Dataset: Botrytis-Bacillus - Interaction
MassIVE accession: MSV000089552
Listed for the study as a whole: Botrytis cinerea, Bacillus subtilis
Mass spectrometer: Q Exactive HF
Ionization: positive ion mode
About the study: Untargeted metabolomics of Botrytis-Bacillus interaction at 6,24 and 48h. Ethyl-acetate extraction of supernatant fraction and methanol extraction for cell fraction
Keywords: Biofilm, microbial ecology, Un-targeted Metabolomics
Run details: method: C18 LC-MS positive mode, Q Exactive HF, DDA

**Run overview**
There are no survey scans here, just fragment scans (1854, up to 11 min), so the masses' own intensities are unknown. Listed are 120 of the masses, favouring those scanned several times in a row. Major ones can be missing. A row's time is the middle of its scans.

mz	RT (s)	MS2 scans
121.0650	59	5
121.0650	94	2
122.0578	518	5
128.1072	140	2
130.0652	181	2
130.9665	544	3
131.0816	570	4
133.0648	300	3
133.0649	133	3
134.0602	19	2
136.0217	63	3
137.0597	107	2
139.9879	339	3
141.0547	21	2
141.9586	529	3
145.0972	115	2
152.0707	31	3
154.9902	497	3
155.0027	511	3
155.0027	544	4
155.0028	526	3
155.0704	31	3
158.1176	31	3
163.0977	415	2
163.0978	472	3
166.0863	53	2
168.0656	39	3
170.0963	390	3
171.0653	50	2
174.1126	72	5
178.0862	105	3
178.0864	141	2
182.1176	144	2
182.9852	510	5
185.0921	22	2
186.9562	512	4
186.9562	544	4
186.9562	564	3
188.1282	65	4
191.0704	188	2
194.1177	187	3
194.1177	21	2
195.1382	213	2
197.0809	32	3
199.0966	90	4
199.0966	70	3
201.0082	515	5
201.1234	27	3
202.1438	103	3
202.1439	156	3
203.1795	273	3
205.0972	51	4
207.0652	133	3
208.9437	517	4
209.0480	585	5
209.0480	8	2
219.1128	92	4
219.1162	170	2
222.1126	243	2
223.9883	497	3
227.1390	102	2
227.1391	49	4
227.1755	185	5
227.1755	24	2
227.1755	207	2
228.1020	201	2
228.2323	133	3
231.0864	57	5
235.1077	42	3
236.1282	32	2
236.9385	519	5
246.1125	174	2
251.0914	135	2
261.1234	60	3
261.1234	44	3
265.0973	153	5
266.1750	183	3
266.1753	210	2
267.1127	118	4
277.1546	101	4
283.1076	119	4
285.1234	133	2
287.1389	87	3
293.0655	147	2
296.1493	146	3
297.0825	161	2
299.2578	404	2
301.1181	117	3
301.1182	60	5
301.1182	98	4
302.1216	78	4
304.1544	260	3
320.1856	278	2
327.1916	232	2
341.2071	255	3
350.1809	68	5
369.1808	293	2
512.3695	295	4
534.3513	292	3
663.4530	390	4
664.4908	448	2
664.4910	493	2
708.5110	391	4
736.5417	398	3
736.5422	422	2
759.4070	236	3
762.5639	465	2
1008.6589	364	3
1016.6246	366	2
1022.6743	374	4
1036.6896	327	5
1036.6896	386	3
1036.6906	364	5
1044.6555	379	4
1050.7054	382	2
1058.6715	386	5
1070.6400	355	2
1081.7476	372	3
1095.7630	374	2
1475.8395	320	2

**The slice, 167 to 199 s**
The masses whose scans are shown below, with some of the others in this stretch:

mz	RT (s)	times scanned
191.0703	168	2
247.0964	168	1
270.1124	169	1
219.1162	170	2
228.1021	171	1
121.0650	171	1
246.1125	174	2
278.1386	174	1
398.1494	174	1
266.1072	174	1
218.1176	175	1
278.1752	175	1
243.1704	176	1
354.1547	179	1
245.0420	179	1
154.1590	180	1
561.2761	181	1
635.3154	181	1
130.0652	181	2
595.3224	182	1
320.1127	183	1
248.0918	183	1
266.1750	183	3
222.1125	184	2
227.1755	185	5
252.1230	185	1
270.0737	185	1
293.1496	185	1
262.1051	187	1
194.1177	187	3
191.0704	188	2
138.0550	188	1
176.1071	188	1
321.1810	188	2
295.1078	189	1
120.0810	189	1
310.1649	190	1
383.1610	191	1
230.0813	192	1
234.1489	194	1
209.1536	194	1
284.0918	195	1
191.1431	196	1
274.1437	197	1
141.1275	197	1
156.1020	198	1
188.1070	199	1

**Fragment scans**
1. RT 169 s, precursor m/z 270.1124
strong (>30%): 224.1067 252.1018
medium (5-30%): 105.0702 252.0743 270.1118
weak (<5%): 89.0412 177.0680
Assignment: Ion C16H16NO3+, likely [M+H]+ of C16H15NO3; structure open. Confidence 0.98.
Assigned peaks:
270.1118 C16H16NO3+ precursor
252.1018 C16H14NO2+ (loss of H2O)
224.1067 C15H14NO+ (loss of CH2O2)
105.0702 C8H9+

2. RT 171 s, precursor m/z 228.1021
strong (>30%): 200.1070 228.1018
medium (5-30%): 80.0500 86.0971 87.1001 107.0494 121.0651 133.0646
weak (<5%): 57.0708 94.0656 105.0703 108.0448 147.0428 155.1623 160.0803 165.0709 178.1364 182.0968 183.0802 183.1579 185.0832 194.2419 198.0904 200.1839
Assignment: The ion is C14H14NO2+. Confidence 0.99.
Assigned peaks:
228.1018 C14H14NO2+ precursor
200.1070 C13H14NO+ (loss of CO)
183.0802 C13H11O+ (loss of CH3NO)
182.0968 C13H12N+ (loss of CH2O2)
165.0709 C13H9+ (loss of CH5NO2)
133.0646 C9H9O+ (loss of C5H5NO)
121.0651 C8H9O+
108.0448 C6H6NO+
107.0494 C7H7O+
105.0703 C8H9+
94.0656 C6H8N+
80.0500 C5H6N+
57.0708 C4H9+

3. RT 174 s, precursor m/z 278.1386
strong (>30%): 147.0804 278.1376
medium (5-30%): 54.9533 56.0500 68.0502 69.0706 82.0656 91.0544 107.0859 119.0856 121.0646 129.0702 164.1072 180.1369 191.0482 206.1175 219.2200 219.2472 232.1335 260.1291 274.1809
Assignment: The ion is C15H20NO4+. Confidence 0.97.
Assigned peaks:
278.1376 C15H20NO4+ precursor
260.1291 C15H18NO3+ (loss of H2O)
232.1335 C14H18NO2+ (loss of CH2O2)
206.1175 C12H16NO2+ (loss of C3H4O2)
164.1072 C10H14NO+
147.0804 C10H11O+
129.0702 C10H9+
121.0646 C8H9O+
119.0856 C9H11+
107.0859 C8H11+
91.0544 C7H7+
82.0656 C5H8N+
69.0706 C5H9+
68.0502 C4H6N+
56.0500 C3H6N+

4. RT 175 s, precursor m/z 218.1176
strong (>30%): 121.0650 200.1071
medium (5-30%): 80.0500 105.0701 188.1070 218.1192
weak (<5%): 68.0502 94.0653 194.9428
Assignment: Ion C13H16NO2+, likely [M+H]+ of C13H15NO2; structure open. Confidence 0.88.
Assigned peaks:
218.1192 C13H16NO2+ precursor
200.1071 C13H14NO+ (loss of H2O)
188.1070 C12H14NO+ (loss of CH2O)
121.0650 C8H9O+ (loss of C5H7NO)
105.0701 C8H9+
94.0653 C6H8N+
80.0500 C5H6N+
Possible structures for C13H15NO2 [M+H]+ (probability):
OCc1cccn1CCc1ccc(O)cc1 (in silico): 0.14
[4-[[3-(hydroxymethyl)pyrrol-1-yl]methyl]phenyl]methanol, OCc1ccc(Cn2ccc(CO)c2)cc1: 0.05
something else: 0.81

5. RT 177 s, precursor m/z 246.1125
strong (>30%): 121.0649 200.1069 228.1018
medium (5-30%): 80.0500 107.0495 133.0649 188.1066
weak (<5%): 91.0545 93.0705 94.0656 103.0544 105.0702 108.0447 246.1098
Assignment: The ion is C14H16NO3+. Confidence 1.00.
Assigned peaks:
228.1018 C14H14NO2+ (loss of H2O)
200.1069 C13H14NO+ (loss of CH2O2)
188.1066 C12H14NO+ (loss of C2H2O2)
133.0649 C9H9O+
121.0649 C8H9O+
107.0495 C7H7O+
93.0705 C7H9+
80.0500 C5H6N+

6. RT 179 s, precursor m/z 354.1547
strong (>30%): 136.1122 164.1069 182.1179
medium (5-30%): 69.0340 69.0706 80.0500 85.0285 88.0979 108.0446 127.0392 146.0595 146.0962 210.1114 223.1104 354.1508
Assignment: Tentative composition C17H24NO7+. Confidence 0.67.
Assigned peaks:
182.1179 C10H16NO2+
164.1069 C10H14NO+
146.0962 C10H12N+
146.0595 C9H8NO+
136.1122 C9H14N+
127.0392 C6H7O3+
108.0446 C6H6NO+
85.0285 C4H5O2+
80.0500 C5H6N+
69.0706 C5H9+
69.0340 C4H5O+

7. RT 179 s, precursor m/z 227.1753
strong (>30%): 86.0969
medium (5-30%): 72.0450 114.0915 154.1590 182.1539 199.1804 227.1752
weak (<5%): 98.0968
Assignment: The ion is C12H23N2O2+. Confidence 1.00. Class: Carboxylic acids and derivatives.
Assigned peaks:
227.1752 C12H23N2O2+ precursor
199.1804 C11H23N2O+ (loss of CO)
182.1539 C11H20NO+ (loss of CH3NO)
154.1590 C10H20N+ (loss of C2H3NO2)
114.0915 C6H12NO+
86.0969 C5H12N+
72.0450 C3H6NO+

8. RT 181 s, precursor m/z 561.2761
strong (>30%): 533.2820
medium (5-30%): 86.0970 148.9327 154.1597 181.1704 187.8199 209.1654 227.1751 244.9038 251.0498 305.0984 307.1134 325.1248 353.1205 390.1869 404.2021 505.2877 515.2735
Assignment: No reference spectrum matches. Ranked ion formulas (unconfirmed): C24H41N4O11+, score 0.26. Precursor loses CO to 533.2820. Small ions: 154.1597 C10H20N+, 86.0970 C5H12N+. Commonly read as 86.0970 (leucine or isoleucine immonium), though other structures fit.

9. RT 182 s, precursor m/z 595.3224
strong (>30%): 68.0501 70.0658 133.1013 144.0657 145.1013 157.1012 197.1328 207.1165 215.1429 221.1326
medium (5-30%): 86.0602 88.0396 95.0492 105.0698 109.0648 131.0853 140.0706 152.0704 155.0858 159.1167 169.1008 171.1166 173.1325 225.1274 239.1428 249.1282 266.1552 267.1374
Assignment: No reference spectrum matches. Ranked ion formulas (unconfirmed): C30H47N2O10+, score 0.28. Small ions: 173.1325 C13H17+, 171.1166 C13H15+, 169.1008 C13H13+, 159.1167 C12H15+, 157.1012 C12H13+, 155.0858 C12H11+, 145.1013 C11H13+, 144.0657 C6H10NO3+, 133.1013 C10H13+, 131.0853 C10H11+, 105.0698 C8H9+, 95.0492 C6H7O+, 88.0396 C3H6NO2+, 86.0602 C4H8NO+, 70.0658 C4H8N+, 68.0501 C4H6N+. Commonly read as 70.0658 (proline immonium), though other structures fit.

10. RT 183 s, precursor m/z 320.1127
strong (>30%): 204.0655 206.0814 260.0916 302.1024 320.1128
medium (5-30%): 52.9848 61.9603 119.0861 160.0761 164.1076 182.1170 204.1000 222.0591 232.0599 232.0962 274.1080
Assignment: Ion C16H18NO6+, likely [M+H]+ of C16H17NO6; structure open. Confidence 0.97.
Assigned peaks:
320.1128 C16H18NO6+ precursor
302.1024 C16H16NO5+ (loss of H2O)
274.1080 C15H16NO4+ (loss of CH2O2)
260.0916 C14H14NO4+ (loss of C2H4O2)
232.0599 C12H10NO4+ (loss of C4H8O2)
206.0814 C11H12NO3+
204.0655 C11H10NO3+
164.1076 C10H14NO+
160.0761 C10H10NO+
119.0861 C9H11+

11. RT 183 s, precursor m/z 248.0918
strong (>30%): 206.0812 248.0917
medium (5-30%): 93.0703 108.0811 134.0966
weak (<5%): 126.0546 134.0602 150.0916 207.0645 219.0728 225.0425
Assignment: The ion is C13H14NO4+. Possibly formed in the source. Confidence 0.95.
Assigned peaks:
248.0917 C13H14NO4+ precursor
206.0812 C11H12NO3+ (loss of C2H2O)
134.0966 C9H12N+
134.0602 C8H8NO+
108.0811 C7H10N+
93.0703 C7H9+

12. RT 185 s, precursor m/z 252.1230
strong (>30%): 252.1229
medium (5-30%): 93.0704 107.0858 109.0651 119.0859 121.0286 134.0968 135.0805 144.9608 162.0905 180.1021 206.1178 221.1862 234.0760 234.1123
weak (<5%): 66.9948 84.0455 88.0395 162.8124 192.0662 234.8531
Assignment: The ion is C13H18NO4+. Confidence 0.97.
Assigned peaks:
252.1229 C13H18NO4+ precursor
234.1123 C13H16NO3+ (loss of H2O)
206.1178 C12H16NO2+ (loss of CH2O2)
192.0662 C10H10NO3+ (loss of C3H8O)
180.1021 C10H14NO2+ (loss of C3H4O2)
135.0805 C9H11O+
134.0968 C9H12N+
121.0286 C7H5O2+
119.0859 C9H11+
109.0651 C7H9O+
107.0858 C8H11+
93.0704 C7H9+
88.0395 C3H6NO2+
84.0455 C4H6NO+

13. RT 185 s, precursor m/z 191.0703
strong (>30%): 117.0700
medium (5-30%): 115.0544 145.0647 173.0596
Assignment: The ion is C11H11O3+. Confidence 1.00.
Assigned peaks:
173.0596 C11H9O2+ (loss of H2O)
145.0647 C10H9O+ (loss of CH2O2)
117.0700 C9H9+ (loss of C2H2O3)
115.0544 C9H7+ (loss of C2H4O3)

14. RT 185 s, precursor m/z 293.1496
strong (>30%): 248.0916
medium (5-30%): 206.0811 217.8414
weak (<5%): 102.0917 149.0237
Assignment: Ion C15H21N2O4+, likely [M+H]+ of C15H20N2O4; structure open. Confidence 0.97.
Assigned peaks:
248.0916 C13H14NO4+ (loss of C2H7N)
206.0811 C11H12NO3+ (loss of C4H9NO)

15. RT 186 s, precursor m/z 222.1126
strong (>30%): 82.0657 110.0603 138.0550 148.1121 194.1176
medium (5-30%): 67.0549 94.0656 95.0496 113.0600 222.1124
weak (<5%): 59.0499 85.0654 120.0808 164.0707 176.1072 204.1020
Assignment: Ion C12H16NO3+, likely [M+H]+ of C12H15NO3; structure open. Confidence 0.80.
Assigned peaks:
222.1124 C12H16NO3+ precursor
194.1176 C11H16NO2+ (loss of CO)
176.1072 C11H14NO+ (loss of CH2O2)
148.1121 C10H14N+ (loss of C2H2O3)
138.0550 C7H8NO2+ (loss of C5H8O)
113.0600 C6H9O2+
110.0603 C6H8NO+
95.0496 C6H7O+
94.0656 C6H8N+
82.0657 C5H8N+
67.0549 C5H7+
Possible structures for C12H15NO3 [M+H]+ (probability):
CCC(C)C1C(=O)OCc2ccc(C=O)n21: 0.31
Cc1ccc(C=O)n1C1C(=O)OC(C)C1C (in silico): 0.03
something else: 0.66

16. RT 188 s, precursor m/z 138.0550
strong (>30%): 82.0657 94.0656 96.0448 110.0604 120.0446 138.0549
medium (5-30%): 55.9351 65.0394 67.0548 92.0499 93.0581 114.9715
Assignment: The ion is C7H8NO2+. Confidence 0.99.
Assigned peaks:
138.0549 C7H8NO2+ precursor
120.0446 C7H6NO+ (loss of H2O)
110.0604 C6H8NO+ (loss of CO)
96.0448 C5H6NO+ (loss of C2H2O)
94.0656 C6H8N+ (loss of CO2)
92.0499 C6H6N+ (loss of CH2O2)
82.0657 C5H8N+ (loss of C2O2)
67.0548 C5H7+ (loss of C2HNO2)
65.0394 C5H5+ (loss of C2H3NO2)

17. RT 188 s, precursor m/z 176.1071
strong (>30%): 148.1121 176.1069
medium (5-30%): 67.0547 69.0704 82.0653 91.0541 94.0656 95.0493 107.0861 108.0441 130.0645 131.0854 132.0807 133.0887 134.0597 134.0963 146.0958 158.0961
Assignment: The ion is C11H14NO+. Confidence 0.99.
Assigned peaks:
176.1069 C11H14NO+ precursor
158.0961 C11H12N+ (loss of H2O)
148.1121 C10H14N+ (loss of CO)
146.0958 C10H12N+ (loss of CH2O)
134.0963 C9H12N+ (loss of C2H2O)
134.0597 C8H8NO+ (loss of C3H6)
132.0807 C9H10N+ (loss of C2H4O)
131.0854 C10H11+ (loss of CH3NO)
130.0645 C9H8N+ (loss of C2H6O)
108.0441 C6H6NO+ (loss of C5H8)
107.0861 C8H11+ (loss of C3H3NO)
95.0493 C6H7O+ (loss of C5H7N)
94.0656 C6H8N+ (loss of C5H6O)
91.0541 C7H7+ (loss of C4H7NO)
82.0653 C5H8N+ (loss of C6H6O)
69.0704 C5H9+
67.0547 C5H7+

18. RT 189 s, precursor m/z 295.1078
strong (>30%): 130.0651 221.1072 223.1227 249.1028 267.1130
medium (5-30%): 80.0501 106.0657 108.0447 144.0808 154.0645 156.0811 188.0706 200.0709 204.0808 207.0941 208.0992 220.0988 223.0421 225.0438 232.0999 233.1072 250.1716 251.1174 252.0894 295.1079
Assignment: Ion C17H15N2O3+, likely [M+H]+ of C17H14N2O3; structure open. Confidence 0.97.
Assigned peaks:
295.1079 C17H15N2O3+ precursor
267.1130 C16H15N2O2+ (loss of CO)
252.0894 C15H12N2O2+•
251.1174 C16H15N2O+ (loss of CO2)
249.1028 C16H13N2O+ (loss of CH2O2)
233.1072 C16H13N2+ (loss of CH2O3)
223.1227 C15H15N2+ (loss of C2O3)
221.1072 C15H13N2+ (loss of C2H2O3)
208.0992 C14H12N2+•
204.0808 C15H10N+ (loss of C2H5NO3)
200.0709 C12H10NO2+ (loss of C5H5NO)
188.0706 C11H10NO2+
156.0811 C11H10N+
154.0645 C11H8N+
144.0808 C10H10N+
130.0651 C9H8N+
108.0447 C6H6NO+
106.0657 C7H8N+
80.0501 C5H6N+
Possible structures for C17H14N2O3 [M+H]+ (probability):
O=Cc1ccc2n1C(Cc1c[nH]c3ccccc13)C(=O)OC2: 0.10
O=Cc1ccc2n1C(C(=O)O)Cc1c([nH]c3ccccc13)C2 (in silico): 0.04
something else: 0.86

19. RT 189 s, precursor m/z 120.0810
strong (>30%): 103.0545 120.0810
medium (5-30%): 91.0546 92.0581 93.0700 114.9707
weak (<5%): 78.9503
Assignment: The ion is C8H10N+. Confidence 1.00.
Assigned peaks:
120.0810 C8H10N+ precursor
103.0545 C8H7+ (loss of NH3)
93.0700 C7H9+ (loss of HCN)
91.0546 C7H7+ (loss of CH3N)

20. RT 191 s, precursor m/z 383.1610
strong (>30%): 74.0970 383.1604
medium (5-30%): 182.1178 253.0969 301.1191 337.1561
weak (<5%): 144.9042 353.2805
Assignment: Ion C16H28N2NaO5S+, likely [M+Na]+ of C16H28N2O5S; structure open. This ion alone may not settle the call. Confidence 0.87.
Assigned peaks:
383.1604 C16H28N2NaO5S+ precursor
337.1561 C15H26N2NaO3S+ (loss of CH2O2)
301.1191 C11H22N2NaO4S+ (loss of C5H6O)
182.1178 C10H16NO2+
74.0970 C4H12N+

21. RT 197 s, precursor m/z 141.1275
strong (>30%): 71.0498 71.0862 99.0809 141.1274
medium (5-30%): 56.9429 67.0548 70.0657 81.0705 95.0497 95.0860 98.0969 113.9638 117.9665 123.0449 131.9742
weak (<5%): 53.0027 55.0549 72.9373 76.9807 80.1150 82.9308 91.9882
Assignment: Ion C9H17O+, likely [M+H]+ of C9H16O; structure open. Confidence 0.73.
Assigned peaks:
141.1274 C9H17O+ precursor
99.0809 C6H11O+ (loss of C3H6)
95.0860 C7H11+ (loss of C2H6O)
81.0705 C6H9+ (loss of C3H8O)
71.0862 C5H11+ (loss of C4H6O)
71.0498 C4H7O+ (loss of C5H10)
67.0548 C5H7+ (loss of C4H10O)
55.0549 C4H7+ (loss of C5H10O)
Possible structures for C9H16O [M+H]+ (probability):
1-Nonen-4-one, C=CCC(=O)CCCCC: 0.12
something else: 0.88

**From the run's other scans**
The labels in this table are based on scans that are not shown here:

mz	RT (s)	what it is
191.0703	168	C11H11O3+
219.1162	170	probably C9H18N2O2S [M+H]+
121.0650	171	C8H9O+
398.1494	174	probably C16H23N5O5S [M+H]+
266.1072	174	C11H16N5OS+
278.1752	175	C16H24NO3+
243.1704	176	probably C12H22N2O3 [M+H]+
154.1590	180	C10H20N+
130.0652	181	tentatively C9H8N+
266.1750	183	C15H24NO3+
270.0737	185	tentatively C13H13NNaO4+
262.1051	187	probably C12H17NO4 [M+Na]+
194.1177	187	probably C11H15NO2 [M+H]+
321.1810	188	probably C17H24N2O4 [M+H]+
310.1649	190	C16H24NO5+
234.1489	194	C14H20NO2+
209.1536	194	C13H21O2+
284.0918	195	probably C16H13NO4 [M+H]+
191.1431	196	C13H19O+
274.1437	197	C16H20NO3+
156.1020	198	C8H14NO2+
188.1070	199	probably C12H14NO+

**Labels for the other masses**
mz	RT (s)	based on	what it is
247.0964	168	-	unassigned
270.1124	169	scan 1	probably C16H15NO3 [M+H]+
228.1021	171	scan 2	C14H14NO2+
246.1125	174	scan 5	C14H16NO3+
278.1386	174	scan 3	C15H20NO4+
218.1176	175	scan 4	probably C13H15NO2 [M+H]+
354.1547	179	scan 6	tentatively C17H24NO7+
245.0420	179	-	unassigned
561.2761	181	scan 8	unassigned
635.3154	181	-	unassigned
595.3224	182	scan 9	unassigned
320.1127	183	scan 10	probably C16H17NO6 [M+H]+
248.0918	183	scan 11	probably C13H14NO4+
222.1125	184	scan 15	probably C12H15NO3 [M+H]+
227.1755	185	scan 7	C12H23N2O2+
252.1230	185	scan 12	C13H18NO4+
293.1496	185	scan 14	probably C15H20N2O4 [M+H]+
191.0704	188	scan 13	C11H11O3+
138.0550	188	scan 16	C7H8NO2+
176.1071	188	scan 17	C11H14NO+
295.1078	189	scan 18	probably C17H14N2O3 [M+H]+
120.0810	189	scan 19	C8H10N+
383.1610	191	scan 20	probably C16H28N2O5S [M+Na]+
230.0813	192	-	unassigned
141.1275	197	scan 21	probably C9H16O [M+H]+